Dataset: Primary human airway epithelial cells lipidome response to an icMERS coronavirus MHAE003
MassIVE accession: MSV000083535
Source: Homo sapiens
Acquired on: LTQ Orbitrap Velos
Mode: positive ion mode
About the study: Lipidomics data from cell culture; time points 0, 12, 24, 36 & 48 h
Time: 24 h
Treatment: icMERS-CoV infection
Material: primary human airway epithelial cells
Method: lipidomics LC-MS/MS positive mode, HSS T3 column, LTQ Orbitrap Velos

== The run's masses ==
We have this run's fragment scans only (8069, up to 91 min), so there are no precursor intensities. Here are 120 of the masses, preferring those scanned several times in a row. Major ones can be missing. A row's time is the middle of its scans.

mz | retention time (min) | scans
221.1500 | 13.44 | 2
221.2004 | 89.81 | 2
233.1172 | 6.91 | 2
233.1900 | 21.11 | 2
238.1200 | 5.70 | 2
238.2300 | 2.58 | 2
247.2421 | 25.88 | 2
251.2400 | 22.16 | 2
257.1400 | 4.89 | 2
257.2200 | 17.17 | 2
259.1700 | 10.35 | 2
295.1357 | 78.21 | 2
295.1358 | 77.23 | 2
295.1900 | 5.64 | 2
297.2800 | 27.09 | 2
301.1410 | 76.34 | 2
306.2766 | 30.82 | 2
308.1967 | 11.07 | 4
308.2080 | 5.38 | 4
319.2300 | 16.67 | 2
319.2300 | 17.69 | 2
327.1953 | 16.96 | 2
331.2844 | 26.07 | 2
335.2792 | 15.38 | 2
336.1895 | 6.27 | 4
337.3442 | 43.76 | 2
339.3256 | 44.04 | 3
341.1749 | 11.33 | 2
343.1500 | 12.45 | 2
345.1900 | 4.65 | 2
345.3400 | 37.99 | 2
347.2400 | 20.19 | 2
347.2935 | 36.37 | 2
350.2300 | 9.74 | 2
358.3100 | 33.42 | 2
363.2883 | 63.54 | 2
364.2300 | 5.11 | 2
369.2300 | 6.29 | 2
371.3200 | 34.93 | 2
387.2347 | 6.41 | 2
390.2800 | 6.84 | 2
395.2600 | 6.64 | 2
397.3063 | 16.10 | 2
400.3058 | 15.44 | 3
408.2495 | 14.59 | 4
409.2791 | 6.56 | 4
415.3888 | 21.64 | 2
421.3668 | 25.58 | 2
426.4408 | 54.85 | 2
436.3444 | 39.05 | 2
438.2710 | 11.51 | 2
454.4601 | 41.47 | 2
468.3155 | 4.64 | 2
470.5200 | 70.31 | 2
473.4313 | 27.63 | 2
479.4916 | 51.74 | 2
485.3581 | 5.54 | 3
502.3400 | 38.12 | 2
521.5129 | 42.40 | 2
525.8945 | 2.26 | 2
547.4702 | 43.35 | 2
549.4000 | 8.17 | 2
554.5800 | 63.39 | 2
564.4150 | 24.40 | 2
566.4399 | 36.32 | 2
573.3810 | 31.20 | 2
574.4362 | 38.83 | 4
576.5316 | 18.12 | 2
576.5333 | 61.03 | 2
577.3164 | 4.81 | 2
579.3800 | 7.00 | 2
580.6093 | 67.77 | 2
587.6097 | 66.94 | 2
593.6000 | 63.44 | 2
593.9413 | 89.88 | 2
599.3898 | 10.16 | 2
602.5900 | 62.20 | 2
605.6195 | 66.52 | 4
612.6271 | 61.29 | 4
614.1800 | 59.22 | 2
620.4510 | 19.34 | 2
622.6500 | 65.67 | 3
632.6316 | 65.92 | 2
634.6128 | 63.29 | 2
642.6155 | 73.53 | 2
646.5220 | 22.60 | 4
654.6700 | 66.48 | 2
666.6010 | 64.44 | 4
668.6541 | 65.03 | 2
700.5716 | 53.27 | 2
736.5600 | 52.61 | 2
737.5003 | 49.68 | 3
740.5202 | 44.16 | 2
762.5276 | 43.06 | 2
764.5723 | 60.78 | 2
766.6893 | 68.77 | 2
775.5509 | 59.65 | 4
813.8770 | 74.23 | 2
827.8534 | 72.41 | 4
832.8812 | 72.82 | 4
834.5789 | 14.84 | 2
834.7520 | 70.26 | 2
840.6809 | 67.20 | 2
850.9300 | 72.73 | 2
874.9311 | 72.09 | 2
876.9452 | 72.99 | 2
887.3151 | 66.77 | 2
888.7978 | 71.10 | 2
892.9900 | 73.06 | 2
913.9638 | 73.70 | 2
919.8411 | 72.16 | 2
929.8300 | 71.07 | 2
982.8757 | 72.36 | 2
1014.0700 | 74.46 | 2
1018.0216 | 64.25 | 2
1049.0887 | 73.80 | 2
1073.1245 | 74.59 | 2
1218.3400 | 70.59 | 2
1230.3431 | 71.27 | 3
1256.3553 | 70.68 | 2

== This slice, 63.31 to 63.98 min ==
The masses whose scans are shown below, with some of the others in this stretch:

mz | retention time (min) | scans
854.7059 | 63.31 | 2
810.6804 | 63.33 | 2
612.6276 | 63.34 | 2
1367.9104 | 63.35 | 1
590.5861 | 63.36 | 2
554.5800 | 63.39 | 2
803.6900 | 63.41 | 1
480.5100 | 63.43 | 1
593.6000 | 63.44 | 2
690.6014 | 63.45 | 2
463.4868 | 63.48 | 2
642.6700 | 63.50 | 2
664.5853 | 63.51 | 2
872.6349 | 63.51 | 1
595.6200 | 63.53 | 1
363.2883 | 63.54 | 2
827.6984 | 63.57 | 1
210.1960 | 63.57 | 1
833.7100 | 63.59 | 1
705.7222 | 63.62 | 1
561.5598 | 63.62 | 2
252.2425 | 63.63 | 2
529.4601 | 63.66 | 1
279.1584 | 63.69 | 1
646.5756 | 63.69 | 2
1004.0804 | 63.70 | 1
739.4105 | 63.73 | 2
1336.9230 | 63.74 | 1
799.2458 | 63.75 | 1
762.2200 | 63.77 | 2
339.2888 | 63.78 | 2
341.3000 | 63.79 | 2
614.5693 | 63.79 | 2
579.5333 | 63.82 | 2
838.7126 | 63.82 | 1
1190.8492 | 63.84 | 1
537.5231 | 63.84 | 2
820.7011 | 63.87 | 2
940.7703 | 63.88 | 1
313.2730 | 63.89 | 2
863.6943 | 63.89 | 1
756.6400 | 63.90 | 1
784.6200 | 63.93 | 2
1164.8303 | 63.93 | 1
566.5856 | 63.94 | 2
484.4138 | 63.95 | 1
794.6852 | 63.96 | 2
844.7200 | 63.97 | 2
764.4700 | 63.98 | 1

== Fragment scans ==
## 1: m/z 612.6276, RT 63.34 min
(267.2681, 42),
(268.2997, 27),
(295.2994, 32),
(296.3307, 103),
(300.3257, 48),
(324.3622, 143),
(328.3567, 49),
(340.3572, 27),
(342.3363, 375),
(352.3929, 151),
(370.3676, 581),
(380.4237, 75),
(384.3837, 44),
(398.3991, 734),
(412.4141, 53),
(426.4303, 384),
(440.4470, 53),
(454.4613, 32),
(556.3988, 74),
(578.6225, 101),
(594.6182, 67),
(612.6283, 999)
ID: Tentative composition C39H82NO3+. (p = 0.56).
Peaks:
- m/z 612.6283 precursor
- m/z 594.6182 C39H80NO2+ (H2O lost)
- m/z 454.4613 C29H60NO2+ (C10H22O lost)
- m/z 440.4470 C28H58NO2+ (C11H24O lost)
- m/z 426.4303 C27H56NO2+ (C12H26O lost)
- m/z 412.4141 C26H54NO2+
- m/z 398.3991 C25H52NO2+
- m/z 384.3837 C24H50NO2+
- m/z 380.4237 C26H54N+
- m/z 370.3676 C23H48NO2+
- m/z 352.3929 C24H50N+
- m/z 342.3363 C21H44NO2+
- m/z 328.3567 C21H46NO+
- m/z 324.3622 C22H46N+
- m/z 300.3257 C19H42NO+
- m/z 296.3307 C20H42N+
- m/z 295.2994 C20H39O+
- m/z 267.2681 C18H35O+

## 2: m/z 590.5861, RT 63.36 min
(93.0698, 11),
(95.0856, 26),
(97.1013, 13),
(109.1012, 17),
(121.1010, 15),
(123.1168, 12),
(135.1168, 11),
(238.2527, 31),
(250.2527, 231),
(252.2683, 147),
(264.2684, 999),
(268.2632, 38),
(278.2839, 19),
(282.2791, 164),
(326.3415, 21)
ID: [M+H-H2O]+ of Cer 18:1;O2/21:0, C39H77NO3 (rule-based lipid annotation). Double-bond positions are not determined.
Peaks:
- m/z 282.2791 C18H36NO+
- m/z 264.2684 C18H34N+
- m/z 252.2683 C17H34N+
- m/z 250.2527 C17H32N+

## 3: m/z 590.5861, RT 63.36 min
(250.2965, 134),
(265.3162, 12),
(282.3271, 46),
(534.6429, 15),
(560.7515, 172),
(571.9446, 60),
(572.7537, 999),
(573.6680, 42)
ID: Ion formula C39H76NO2+; adduct and structure open. This scan alone may not settle the call. Some main peaks are unassigned, so the spectrum may be mixed.

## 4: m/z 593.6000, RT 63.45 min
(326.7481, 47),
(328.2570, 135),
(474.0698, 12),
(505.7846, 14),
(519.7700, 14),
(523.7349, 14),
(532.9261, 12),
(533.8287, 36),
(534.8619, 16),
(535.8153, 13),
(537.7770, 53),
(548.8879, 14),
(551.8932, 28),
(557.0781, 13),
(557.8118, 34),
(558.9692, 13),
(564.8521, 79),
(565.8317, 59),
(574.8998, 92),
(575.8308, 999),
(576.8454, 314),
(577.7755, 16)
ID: Ion formula C38H77N2O2+; adduct and structure open. This scan alone may not settle the call.

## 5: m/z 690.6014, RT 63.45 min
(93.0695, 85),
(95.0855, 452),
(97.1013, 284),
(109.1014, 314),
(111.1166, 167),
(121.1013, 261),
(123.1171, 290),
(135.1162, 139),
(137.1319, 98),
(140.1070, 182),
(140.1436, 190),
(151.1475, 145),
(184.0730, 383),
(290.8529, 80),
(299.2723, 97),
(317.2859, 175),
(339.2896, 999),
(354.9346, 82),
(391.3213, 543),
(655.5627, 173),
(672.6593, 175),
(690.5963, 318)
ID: Level 4: C43H80NO5+.
Peaks:
- m/z 690.5963 precursor
- m/z 655.5627 C43H75O4+ (H2O + NH3 lost)
- m/z 391.3213 C25H43O3+
- m/z 339.2896 C21H39O3+
- m/z 317.2859 C22H37O+
- m/z 299.2723 C22H35+
- m/z 151.1475 C11H19+
- m/z 137.1319 C10H17+
- m/z 135.1162 C10H15+
- m/z 123.1171 C9H15+
- m/z 121.1013 C9H13+
- m/z 111.1166 C8H15+
- m/z 109.1014 C8H13+
- m/z 97.1013 C7H13+
- m/z 95.0855 C7H11+
- m/z 93.0695 C7H9+

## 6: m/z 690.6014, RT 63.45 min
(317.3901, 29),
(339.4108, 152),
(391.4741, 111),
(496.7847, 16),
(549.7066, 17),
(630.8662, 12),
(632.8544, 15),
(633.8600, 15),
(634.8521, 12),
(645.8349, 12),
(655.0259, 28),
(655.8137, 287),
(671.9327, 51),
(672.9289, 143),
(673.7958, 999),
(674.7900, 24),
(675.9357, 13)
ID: Ion formula C43H80NO5+; adduct and structure open. This scan alone may not settle the call. Some main peaks are unassigned, so the spectrum may be mixed.

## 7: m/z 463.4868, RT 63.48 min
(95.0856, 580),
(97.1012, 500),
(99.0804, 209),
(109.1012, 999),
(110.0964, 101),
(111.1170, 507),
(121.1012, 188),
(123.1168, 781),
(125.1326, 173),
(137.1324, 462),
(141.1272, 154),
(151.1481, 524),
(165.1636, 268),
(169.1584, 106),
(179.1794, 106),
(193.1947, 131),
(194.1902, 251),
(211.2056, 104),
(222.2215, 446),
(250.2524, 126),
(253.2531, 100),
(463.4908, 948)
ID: Tentative composition C32H63O+. (p = 0.62).
Ranked candidates for C32H62O [M+H]+:
- dotriacont-23-en-2-one, CCCCCCCCC=CCCCCCCCCCCCCCCCCCCCCC(C)=O: 11%
- something else: 89%
Peaks:
- m/z 463.4908 precursor
- m/z 253.2531 C17H33O+
- m/z 211.2056 C14H27O+
- m/z 193.1947 C14H25+
- m/z 179.1794 C13H23+
- m/z 169.1584 C11H21O+
- m/z 165.1636 C12H21+
- m/z 151.1481 C11H19+
- m/z 141.1272 C9H17O+
- m/z 137.1324 C10H17+
- m/z 125.1326 C9H17+
- m/z 123.1168 C9H15+
- m/z 121.1012 C9H13+
- m/z 111.1170 C8H15+
- m/z 109.1012 C8H13+
- m/z 99.0804 C6H11O+
- m/z 97.1012 C7H13+
- m/z 95.0856 C7H11+

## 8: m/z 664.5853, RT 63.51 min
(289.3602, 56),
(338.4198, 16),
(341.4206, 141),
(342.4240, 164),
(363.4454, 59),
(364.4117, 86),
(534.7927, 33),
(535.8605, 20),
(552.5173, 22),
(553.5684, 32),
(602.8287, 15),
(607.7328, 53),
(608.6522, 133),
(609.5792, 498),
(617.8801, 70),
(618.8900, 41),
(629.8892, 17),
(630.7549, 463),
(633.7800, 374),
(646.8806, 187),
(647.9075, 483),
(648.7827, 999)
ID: Tentative composition C41H78NO5+.

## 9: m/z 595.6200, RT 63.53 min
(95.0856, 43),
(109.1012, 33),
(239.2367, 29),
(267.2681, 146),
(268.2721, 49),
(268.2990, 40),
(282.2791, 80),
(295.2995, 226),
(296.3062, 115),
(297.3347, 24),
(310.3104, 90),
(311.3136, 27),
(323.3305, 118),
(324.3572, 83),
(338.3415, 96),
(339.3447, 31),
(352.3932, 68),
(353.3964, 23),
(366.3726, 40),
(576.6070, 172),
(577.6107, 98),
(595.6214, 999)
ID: Losses from the precursor: H2O to 577.6107. Small ions: 109.1012 C8H13+, 95.0856 C7H11+. No formula scored well. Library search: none.

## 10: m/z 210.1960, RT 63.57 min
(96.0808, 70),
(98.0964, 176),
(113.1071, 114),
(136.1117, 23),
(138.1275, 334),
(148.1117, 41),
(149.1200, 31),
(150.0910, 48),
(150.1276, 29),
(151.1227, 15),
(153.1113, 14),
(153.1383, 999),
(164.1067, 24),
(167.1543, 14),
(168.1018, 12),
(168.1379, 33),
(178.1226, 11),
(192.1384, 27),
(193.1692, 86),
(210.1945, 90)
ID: Ion C12H24N3+, likely [M+H]+ of C12H23N3; structure open. (p = 0.85).
Peaks:
- m/z 210.1945 precursor
- m/z 193.1692 C12H21N2+ (NH3 lost)
- m/z 153.1383 C9H17N2+ (C3H7N lost)
- m/z 138.1275 C9H16N+ (C3H8N2 lost)
- m/z 113.1071 C6H13N2+ (C6H11N lost)
- m/z 98.0964 C6H12N+ (C6H12N2 lost)
- m/z 96.0808 C6H10N+ (C6H14N2 lost)

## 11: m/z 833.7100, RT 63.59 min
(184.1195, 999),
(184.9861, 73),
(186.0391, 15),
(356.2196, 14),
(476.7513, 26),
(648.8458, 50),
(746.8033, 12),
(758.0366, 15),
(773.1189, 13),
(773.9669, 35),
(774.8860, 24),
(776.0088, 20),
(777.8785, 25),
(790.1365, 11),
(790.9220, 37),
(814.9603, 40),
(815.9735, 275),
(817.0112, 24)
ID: Tentative composition C47H98N2O7P+. This scan alone may not settle the call. (p = 0.79)

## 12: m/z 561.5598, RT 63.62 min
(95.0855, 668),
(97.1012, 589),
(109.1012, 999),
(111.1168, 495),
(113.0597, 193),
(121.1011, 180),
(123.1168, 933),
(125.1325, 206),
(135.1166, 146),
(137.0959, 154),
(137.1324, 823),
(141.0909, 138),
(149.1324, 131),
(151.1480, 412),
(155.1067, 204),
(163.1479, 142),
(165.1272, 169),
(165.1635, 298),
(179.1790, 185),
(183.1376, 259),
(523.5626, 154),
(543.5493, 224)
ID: Tentative composition C38H73O2+. (p = 0.78).
Peaks:
- m/z 543.5493 C38H71O+ (H2O lost)
- m/z 183.1376 C11H19O2+
- m/z 179.1790 C13H23+
- m/z 165.1635 C12H21+
- m/z 165.1272 C11H17O+
- m/z 163.1479 C12H19+
- m/z 155.1067 C9H15O2+
- m/z 151.1480 C11H19+
- m/z 149.1324 C11H17+
- m/z 141.0909 C8H13O2+
- m/z 137.1324 C10H17+
- m/z 137.0959 C9H13O+
- m/z 135.1166 C10H15+
- m/z 125.1325 C9H17+
- m/z 123.1168 C9H15+
- m/z 121.1011 C9H13+
- m/z 113.0597 C6H9O2+
- m/z 111.1168 C8H15+
- m/z 109.1012 C8H13+
- m/z 97.1012 C7H13+
- m/z 95.0855 C7H11+

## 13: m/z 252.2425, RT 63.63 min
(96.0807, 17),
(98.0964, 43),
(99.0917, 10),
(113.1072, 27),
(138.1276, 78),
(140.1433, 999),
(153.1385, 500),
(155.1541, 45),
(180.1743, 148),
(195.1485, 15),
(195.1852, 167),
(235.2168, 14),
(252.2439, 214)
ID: Ion C15H30N3+, likely [M+H]+ of C15H29N3; structure open. (p = 0.98).
Peaks:
- m/z 252.2439 precursor
- m/z 195.1852 C12H23N2+ (C3H7N lost)
- m/z 180.1743 C12H22N+ (C3H8N2 lost)
- m/z 155.1541 C9H19N2+ (C6H11N lost)
- m/z 153.1385 C9H17N2+ (C6H13N lost)
- m/z 140.1433 C9H18N+ (C6H12N2 lost)
- m/z 138.1276 C9H16N+ (C6H14N2 lost)
- m/z 98.0964 C6H12N+ (C9H18N2 lost)

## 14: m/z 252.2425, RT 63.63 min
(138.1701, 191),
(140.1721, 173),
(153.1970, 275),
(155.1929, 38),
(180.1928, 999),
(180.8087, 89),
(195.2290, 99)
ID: Ion formula C15H30N3+; adduct and structure open. This scan alone may not settle the call. Some main peaks are unassigned, so the spectrum may be mixed.

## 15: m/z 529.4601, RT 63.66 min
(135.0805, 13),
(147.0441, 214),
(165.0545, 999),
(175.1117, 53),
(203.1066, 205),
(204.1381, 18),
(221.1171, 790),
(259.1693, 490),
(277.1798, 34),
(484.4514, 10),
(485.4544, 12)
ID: Tentatively CCCCCCCCCCCCCCCCCCOC(=O)C=Cc1cc(C(C)(C)C)c(O)c(C(C)(C)C)c1 or a related isomer (C35H60O3, [M+H]+). (p = 0.70). Class: Fatty Acyls.
Peaks:
- m/z 259.1693 C17H23O2+
- m/z 221.1171 C13H17O3+
- m/z 203.1066 C13H15O2+
- m/z 175.1117 C12H15O+
- m/z 165.0545 C9H9O3+
- m/z 147.0441 C9H7O2+

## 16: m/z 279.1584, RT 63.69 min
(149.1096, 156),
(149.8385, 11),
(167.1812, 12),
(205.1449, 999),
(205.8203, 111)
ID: Ion formula C16H23O4+; adduct and structure open. This scan alone may not settle the call.

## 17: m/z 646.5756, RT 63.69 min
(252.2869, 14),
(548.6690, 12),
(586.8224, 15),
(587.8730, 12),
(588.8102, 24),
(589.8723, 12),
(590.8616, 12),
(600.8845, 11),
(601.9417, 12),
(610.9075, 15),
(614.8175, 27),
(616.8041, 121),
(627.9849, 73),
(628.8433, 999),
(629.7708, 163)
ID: Reads as inorganic or metal-containing ion. (p = 0.80)

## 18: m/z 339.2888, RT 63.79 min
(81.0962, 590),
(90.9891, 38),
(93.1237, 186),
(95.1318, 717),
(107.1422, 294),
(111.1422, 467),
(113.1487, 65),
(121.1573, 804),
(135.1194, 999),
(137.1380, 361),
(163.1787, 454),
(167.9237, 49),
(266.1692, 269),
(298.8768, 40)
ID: Ion formula C21H39O3+; adduct and structure open. This scan alone may not settle the call. Some main peaks are unassigned, so the spectrum may be mixed.

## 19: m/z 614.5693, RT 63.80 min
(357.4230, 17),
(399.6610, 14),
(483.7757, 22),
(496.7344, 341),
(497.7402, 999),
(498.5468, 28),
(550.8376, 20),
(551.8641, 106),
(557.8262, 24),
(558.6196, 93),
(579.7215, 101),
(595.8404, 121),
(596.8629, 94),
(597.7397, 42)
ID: Reads as inorganic or metal-containing ion. (p = 0.80)

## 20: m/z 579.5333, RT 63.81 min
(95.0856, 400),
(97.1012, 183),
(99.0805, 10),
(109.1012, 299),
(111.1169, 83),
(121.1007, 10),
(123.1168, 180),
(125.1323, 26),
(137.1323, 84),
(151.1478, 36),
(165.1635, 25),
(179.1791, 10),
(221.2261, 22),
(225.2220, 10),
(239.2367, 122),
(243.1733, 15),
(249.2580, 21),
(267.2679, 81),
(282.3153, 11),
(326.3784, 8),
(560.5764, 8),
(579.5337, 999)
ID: Tentative composition C37H71O4+.
Peaks:
- m/z 579.5337 precursor
- m/z 267.2679 C18H35O+
- m/z 249.2580 C18H33+
- m/z 239.2367 C16H31O+
- m/z 221.2261 C16H29+
- m/z 165.1635 C12H21+
- m/z 151.1478 C11H19+
- m/z 137.1323 C10H17+
- m/z 125.1323 C9H17+
- m/z 123.1168 C9H15+
- m/z 111.1169 C8H15+
- m/z 109.1012 C8H13+
- m/z 97.1012 C7H13+
- m/z 95.0856 C7H11+

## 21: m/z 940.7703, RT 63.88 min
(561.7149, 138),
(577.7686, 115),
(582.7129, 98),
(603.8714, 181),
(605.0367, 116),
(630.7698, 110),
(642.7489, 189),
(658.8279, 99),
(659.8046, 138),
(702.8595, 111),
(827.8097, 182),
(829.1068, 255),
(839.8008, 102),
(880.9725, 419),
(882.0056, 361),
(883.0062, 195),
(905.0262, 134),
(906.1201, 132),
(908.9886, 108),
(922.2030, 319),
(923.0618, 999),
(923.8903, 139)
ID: Tentative composition C55H107NO8P+. This scan alone may not settle the call. Some main peaks are unassigned, so the spectrum may be mixed.

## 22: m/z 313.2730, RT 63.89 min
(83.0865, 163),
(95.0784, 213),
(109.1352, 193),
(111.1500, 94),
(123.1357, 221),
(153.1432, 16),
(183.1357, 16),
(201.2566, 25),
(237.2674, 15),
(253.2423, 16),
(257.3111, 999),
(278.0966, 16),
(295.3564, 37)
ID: Ion formula C19H37O3+; adduct and structure open. This scan alone may not settle the call.

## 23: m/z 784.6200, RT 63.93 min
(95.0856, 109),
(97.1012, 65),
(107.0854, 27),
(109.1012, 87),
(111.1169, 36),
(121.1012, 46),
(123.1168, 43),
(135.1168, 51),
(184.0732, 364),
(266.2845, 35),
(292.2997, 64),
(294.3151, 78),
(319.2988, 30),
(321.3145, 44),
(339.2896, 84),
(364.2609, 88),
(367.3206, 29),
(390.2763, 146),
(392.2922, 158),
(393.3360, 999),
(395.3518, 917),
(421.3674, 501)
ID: Ion formula C45H87NO7P+; adduct and structure open. (p = 1.00). Class: Glycerophospholipids.
Peaks:
- m/z 421.3674 C27H49O3+
- m/z 395.3518 C25H47O3+
- m/z 393.3360 C25H45O3+
- m/z 339.2896 C21H39O3+
- m/z 321.3145 C22H41O+
- m/z 294.3151 C20H40N+
- m/z 292.2997 C20H38N+
- m/z 184.0732 C5H15NO4P+
- m/z 135.1168 C10H15+
- m/z 123.1168 C9H15+
- m/z 121.1012 C9H13+
- m/z 109.1012 C8H13+
- m/z 97.1012 C7H13+
- m/z 95.0856 C7H11+

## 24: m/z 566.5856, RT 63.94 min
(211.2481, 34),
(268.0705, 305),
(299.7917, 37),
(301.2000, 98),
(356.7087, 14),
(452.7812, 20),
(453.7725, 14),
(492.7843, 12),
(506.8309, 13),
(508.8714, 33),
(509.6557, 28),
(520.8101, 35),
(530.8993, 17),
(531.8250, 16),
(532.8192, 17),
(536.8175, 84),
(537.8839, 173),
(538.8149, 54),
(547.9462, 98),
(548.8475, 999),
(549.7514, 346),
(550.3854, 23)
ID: Ion formula C37H76NO2+; adduct and structure open. This scan alone may not settle the call.

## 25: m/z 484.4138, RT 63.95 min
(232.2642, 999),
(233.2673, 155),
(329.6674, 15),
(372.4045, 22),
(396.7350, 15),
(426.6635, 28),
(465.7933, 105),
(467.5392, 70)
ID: Tentative composition C32H54NO2+. This scan alone may not settle the call.

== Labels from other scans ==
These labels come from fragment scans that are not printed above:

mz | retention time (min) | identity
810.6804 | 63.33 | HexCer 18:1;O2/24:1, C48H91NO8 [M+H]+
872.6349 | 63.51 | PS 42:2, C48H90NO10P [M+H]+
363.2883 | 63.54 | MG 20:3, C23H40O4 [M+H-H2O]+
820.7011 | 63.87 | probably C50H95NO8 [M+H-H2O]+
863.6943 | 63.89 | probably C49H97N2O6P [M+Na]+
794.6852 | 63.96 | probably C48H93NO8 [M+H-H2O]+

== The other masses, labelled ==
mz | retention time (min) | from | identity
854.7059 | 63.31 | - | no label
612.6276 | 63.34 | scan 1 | tentatively C39H82NO3+
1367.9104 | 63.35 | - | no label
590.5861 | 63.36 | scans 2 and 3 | Cer 18:1;O2/21:0, C39H77NO3 [M+H-H2O]+
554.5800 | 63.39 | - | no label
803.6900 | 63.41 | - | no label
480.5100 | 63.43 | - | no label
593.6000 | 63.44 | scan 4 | probably C38H77N2O2+
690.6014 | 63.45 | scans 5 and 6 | C43H80NO5+
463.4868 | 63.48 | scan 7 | tentatively C32H63O+
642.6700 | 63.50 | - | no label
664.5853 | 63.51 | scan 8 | tentatively C41H78NO5+
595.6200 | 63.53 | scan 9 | no label
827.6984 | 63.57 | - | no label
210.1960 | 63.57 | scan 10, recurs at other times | probably C12H23N3 [M+H]+ (perhaps background, or a peak's tail)
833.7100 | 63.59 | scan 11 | tentatively C47H98N2O7P+
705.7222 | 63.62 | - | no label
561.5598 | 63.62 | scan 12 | tentatively C38H73O2+
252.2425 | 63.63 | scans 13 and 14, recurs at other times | probably C15H29N3 [M+H]+ (perhaps background, or a peak's tail)
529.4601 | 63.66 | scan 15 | tentatively CCCCCCCCCCCCCCCCCCOC(=O)C=Cc1cc(C(C)(C)C)c(O)c(C(C)(C)C)c1 or an isomer, C35H60O3 [M+H]+, usually a lab contaminant
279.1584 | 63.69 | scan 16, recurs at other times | probably C16H23O4+ (perhaps background, or a peak's tail)
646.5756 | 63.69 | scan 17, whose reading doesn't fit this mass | no label
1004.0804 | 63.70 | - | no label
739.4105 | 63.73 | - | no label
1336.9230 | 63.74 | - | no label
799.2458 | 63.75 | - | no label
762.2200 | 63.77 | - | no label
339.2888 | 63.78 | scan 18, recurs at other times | probably C21H39O3+ (the spectrum may be mixed) (perhaps background, or a peak's tail)
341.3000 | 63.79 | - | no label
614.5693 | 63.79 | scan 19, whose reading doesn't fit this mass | no label
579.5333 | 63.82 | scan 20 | tentatively C37H71O4+
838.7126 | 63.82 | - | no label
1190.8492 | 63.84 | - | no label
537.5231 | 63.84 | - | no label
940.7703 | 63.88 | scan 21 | tentatively C55H107NO8P+ (the spectrum may be mixed)
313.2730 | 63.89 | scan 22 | probably C19H37O3+
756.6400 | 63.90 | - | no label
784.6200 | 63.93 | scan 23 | C45H87NO7P+
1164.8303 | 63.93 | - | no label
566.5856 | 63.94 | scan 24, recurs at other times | probably C37H76NO2+ (perhaps background, or a peak's tail)
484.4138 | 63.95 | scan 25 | tentatively C32H54NO2+
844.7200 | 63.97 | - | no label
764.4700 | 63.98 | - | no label